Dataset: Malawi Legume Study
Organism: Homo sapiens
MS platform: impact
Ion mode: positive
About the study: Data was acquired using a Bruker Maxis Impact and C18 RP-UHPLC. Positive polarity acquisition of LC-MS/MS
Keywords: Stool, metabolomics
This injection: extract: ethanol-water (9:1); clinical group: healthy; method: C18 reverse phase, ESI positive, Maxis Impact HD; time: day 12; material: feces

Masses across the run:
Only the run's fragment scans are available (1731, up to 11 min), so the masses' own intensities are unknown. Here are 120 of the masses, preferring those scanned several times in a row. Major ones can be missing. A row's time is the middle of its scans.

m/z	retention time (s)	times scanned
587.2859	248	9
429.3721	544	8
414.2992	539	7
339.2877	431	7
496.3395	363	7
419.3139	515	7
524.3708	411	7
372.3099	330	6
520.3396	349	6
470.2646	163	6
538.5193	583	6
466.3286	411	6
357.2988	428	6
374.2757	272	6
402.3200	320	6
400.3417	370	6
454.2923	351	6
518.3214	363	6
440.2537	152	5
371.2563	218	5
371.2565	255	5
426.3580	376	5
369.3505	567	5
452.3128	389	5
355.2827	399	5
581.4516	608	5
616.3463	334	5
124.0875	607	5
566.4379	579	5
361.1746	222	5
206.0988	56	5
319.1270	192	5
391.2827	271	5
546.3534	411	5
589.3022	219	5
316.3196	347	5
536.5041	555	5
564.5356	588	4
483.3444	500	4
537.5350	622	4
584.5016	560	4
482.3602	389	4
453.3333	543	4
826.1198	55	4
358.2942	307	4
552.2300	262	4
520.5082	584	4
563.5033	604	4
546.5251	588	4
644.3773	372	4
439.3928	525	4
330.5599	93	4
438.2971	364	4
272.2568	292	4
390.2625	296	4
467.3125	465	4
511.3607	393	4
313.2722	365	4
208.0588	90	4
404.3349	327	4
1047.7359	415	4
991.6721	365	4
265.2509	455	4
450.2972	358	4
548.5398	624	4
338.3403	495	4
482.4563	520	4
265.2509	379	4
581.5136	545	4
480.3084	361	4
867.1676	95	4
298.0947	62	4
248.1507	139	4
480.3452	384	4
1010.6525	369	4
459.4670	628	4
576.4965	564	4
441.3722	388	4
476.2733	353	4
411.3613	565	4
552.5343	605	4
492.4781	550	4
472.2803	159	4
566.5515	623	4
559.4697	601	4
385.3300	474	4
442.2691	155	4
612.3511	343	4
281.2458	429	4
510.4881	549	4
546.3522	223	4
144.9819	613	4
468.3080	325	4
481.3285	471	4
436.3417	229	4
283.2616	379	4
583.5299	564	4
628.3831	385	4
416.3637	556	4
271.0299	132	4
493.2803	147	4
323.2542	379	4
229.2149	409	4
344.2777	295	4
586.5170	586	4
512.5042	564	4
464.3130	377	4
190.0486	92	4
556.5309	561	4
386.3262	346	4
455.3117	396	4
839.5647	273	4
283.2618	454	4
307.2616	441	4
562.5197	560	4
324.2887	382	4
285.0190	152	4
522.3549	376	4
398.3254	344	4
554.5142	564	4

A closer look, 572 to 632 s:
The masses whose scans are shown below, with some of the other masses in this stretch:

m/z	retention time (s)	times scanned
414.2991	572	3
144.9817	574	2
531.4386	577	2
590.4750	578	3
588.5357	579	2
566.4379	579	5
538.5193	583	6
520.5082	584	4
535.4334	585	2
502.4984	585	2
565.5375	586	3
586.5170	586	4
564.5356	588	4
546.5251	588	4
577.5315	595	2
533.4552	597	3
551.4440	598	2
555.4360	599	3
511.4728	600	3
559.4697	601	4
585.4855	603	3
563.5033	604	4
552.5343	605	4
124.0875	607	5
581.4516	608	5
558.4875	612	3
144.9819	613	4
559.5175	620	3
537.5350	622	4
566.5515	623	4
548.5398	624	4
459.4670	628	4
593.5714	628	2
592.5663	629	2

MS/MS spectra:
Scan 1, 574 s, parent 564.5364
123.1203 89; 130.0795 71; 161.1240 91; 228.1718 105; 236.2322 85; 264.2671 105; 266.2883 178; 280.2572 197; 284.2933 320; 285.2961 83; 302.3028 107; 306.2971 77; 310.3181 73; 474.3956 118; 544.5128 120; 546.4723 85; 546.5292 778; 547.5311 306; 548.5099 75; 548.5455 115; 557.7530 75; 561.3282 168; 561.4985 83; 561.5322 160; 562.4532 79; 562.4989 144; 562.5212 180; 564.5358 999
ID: Best ion formula, uncertain: C36H70NO3+. A better scan would help confirm this.

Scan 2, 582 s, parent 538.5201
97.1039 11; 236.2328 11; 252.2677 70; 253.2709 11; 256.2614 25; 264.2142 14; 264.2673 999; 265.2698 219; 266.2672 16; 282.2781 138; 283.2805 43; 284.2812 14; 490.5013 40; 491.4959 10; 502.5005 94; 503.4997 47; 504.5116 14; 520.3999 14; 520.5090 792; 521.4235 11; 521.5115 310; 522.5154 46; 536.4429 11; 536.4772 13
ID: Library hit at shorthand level: Cer 18:1;O2/16:0 | C34H67NO3 | [M+H]+.
Peak formulas, by exact mass: m/z 252.2677 C17H34N+; m/z 256.2614 C16H34NO+; m/z 264.2673 C18H34N+; m/z 282.2781 C18H36NO+; m/z 490.5013 C33H64NO+ loss of CH4O2; m/z 502.5005 C34H64NO+ loss of 2 H2O; m/z 520.5090 C34H66NO2+ loss of H2O

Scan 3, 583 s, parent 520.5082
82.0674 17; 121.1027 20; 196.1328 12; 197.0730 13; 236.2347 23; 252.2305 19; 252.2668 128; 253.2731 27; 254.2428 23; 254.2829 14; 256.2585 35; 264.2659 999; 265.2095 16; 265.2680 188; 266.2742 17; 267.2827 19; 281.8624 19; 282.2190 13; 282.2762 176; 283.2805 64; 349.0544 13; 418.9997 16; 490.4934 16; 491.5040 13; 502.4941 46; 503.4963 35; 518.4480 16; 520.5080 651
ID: Comes out with scan 2, and together they fit one molecule, C34H67NO3, as [M+H]+ there and [M+H-H2O]+ here. That would make the ion C34H66NO2+.
Peak formulas, by exact mass: m/z 252.2668 C17H34N+; m/z 264.2659 C18H34N+; m/z 502.4941 C34H64NO+ loss of H2O; m/z 520.5080 C34H66NO2+ precursor

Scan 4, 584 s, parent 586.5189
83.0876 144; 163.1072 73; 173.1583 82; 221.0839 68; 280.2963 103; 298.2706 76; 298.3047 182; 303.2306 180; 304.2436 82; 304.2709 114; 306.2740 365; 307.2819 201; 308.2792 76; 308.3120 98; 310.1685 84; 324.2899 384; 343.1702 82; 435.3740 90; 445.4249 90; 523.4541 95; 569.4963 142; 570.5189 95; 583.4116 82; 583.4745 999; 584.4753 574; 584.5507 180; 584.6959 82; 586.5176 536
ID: Best ion formula, uncertain: C36H69NNaO3+. This ion alone may not settle the call.

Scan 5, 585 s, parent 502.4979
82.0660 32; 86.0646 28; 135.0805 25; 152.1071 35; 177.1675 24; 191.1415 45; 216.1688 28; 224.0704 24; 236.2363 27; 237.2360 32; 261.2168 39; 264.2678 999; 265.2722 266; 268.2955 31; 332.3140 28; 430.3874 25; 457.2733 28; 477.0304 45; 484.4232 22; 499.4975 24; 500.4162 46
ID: Comes out with scan 2, and the two masses fit one molecule, C34H67NO3, as [M+H]+ there and [M+H-2H2O]+ here. That would make the ion C34H64NO+.
Peak formulas, by exact mass: m/z 191.1415 C13H19O+; m/z 264.2678 C18H34N+

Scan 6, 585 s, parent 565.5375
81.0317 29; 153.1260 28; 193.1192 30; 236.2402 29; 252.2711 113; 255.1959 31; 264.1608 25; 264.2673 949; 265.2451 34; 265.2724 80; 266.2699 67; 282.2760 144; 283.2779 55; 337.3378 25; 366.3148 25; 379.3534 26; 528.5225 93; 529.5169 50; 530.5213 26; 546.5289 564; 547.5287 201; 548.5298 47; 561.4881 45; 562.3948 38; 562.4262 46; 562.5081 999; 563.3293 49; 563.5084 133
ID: Best ion formula, uncertain: C36H70NO3+. What was isolated is the M+1 isotope of that ion.

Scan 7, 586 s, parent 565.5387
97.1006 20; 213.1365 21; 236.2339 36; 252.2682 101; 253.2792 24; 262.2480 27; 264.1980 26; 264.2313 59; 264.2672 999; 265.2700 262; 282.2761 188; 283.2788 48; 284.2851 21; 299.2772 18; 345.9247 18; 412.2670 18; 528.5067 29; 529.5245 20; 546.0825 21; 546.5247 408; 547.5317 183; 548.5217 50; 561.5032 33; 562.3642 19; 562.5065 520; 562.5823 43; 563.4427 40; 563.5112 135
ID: Likely the lipid Cer 36:2;O2 (C36H69NO3, [M+H]+). What was isolated is the M+1 isotope of that ion.

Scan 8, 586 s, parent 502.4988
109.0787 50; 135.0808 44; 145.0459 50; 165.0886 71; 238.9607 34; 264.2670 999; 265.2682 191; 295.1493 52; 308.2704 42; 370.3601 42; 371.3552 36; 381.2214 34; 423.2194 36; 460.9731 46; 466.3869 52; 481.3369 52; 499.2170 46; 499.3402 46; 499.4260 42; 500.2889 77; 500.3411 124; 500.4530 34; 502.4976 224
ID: Appears at about the same time as scan 2, and together they fit one molecule, C34H67NO3, as [M+H]+ there and [M+H-2H2O]+ here. That would make the ion C34H64NO+.
Peak formulas, by exact mass: m/z 135.0808 C9H11O+; m/z 264.2670 C18H34N+; m/z 502.4976 C34H64NO+ precursor

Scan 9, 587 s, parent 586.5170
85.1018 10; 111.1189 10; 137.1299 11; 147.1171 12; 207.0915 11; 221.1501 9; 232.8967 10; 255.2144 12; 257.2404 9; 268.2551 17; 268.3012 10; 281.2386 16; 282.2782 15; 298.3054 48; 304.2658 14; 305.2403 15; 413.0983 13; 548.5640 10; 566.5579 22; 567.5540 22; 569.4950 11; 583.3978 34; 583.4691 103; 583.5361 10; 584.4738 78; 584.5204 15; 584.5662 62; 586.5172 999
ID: Best ion formula, uncertain: C36H69NNaO3+. This ion alone may not settle the call.

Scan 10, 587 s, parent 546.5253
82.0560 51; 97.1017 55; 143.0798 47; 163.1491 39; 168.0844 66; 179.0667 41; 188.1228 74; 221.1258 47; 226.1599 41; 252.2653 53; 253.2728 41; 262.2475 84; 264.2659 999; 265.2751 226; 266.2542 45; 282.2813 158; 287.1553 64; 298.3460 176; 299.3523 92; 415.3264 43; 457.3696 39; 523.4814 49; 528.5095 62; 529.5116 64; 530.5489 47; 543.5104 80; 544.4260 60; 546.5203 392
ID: Best ion formula, uncertain: C36H68NO2+. Class: Sphingolipids.
Peak formulas, by exact mass: m/z 97.1017 C7H13+; m/z 264.2659 C18H34N+; m/z 298.3460 C20H44N+; m/z 528.5095 C36H66NO+ loss of H2O; m/z 546.5203 C36H68NO2+ precursor

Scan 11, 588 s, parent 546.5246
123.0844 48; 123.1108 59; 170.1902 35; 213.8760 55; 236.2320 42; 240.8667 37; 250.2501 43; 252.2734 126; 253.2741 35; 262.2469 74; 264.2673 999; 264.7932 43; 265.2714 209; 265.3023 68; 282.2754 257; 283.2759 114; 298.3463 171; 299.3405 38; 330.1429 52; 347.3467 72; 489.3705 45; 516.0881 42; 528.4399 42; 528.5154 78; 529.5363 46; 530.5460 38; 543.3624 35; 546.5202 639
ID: The ion is C36H68NO2+.
Peak formulas, by exact mass: m/z 264.2673 C18H34N+; m/z 298.3463 C20H44N+; m/z 528.5154 C36H66NO+ loss of H2O; m/z 546.5202 C36H68NO2+ precursor

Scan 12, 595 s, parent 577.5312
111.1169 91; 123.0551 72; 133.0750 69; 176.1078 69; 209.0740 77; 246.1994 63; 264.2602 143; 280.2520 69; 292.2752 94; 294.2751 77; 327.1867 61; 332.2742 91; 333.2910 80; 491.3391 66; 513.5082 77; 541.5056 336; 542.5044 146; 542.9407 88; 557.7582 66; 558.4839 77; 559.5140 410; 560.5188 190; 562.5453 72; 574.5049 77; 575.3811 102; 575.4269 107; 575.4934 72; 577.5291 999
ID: Low-mass fragments fit 111.1169 C8H15+. Formula: undetermined. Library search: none.

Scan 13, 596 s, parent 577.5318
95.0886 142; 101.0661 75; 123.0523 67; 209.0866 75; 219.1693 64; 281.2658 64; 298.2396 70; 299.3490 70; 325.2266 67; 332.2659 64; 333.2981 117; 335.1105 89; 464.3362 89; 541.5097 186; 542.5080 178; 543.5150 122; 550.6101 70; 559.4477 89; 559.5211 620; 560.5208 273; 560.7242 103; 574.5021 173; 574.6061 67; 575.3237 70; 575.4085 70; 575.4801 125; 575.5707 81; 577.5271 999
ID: Precursor loses H2O to 559.5211, 2 H2O to 541.5097. Formula: undetermined. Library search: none.

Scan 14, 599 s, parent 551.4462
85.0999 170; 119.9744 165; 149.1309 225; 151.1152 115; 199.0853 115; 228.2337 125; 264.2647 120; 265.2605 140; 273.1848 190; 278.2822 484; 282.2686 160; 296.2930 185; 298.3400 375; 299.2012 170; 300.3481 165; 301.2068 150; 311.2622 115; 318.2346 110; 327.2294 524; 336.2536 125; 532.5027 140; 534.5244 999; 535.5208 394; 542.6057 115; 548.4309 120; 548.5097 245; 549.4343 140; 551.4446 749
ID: Low-mass fragments fit 85.0999 C6H13+. Formula: undetermined. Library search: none.

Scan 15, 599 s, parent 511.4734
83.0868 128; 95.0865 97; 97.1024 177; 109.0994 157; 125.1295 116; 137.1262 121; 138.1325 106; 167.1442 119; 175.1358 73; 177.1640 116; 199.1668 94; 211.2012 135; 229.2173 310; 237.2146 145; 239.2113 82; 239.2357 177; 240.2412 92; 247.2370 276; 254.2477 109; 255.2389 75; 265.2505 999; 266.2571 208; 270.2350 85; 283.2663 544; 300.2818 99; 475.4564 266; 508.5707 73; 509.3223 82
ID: The ion is C32H63O4+. A better scan would help confirm this.

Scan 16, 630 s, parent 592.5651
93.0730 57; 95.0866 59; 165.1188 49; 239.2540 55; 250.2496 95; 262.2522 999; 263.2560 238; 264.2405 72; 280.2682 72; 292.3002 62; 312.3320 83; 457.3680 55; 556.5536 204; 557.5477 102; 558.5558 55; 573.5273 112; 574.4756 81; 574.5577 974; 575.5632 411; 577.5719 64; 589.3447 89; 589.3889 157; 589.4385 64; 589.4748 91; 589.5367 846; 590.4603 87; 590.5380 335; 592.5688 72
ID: A weak lead: Cer 38:2;O2, C38H73NO3, [M+H]+.
Peak formulas, by exact mass: m/z 95.0866 C7H11+; m/z 262.2522 C18H32N+; m/z 292.3002 C20H38N+; m/z 574.5577 C38H72NO2+ loss of H2O; m/z 592.5688 C38H74NO3+ precursor

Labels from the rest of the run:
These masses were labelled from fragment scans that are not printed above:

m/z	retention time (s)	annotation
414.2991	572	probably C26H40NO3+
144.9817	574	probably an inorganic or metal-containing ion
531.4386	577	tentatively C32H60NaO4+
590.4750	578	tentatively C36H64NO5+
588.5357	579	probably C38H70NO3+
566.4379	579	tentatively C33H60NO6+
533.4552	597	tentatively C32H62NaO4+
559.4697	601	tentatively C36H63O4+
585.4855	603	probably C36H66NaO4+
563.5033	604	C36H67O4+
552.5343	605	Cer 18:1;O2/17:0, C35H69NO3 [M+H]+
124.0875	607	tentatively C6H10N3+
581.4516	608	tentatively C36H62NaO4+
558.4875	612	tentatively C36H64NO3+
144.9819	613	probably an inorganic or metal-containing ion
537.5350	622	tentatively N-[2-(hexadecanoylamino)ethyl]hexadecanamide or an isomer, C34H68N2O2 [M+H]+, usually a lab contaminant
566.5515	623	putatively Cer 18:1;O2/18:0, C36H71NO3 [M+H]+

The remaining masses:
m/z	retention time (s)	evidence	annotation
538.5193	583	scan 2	putatively Cer 18:1;O2/16:0, C34H67NO3 [M+H]+
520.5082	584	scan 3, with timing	probably [M+H-H2O]+ of the molecule that gives 538.5193 (putatively Cer 18:1;O2/16:0)
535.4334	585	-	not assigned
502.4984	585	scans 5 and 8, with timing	probably [M+H-2H2O]+ of the molecule that gives 538.5193 (putatively Cer 18:1;O2/16:0)
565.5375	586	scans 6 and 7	perhaps an isotope peak of C36H70NO3+
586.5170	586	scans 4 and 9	tentatively C36H69NNaO3+
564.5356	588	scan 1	tentatively C36H70NO3+
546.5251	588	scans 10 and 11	tentatively C36H68NO2+
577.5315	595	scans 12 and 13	not assigned
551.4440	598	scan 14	not assigned
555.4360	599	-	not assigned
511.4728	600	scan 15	probably C32H63O4+
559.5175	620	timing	probably [M+Na]+ of the molecule that gives 537.5350 (tentatively N-[2-(hexadecanoylamino)ethyl]hexadecanamide or an isomer), usually a lab contaminant
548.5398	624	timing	probably [M+H-H2O]+ of the molecule that gives 566.5515 (putatively Cer 18:1;O2/18:0)
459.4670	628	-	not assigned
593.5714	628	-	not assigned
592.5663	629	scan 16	tentatively Cer 38:2;O2, C38H73NO3 [M+H]+

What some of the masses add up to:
- At 583 s, 3 masses probably come from one molecule, putatively Cer 18:1;O2/16:0 (C34H67NO3): 538.5193 [M+H]+, 520.5082 [M+H-H2O]+ and 502.4984 [M+H-2H2O]+.
- At 622 s, 2 masses probably come from one molecule, tentatively N-[2-(hexadecanoylamino)ethyl]hexadecanamide or an isomer (C34H68N2O2), usually a lab contaminant: 537.5350 [M+H]+ and 559.5175 [M+Na]+.
- At 623 s, 2 masses probably come from one molecule, putatively Cer 18:1;O2/18:0 (C36H71NO3): 566.5515 [M+H]+ and 548.5398 [M+H-H2O]+.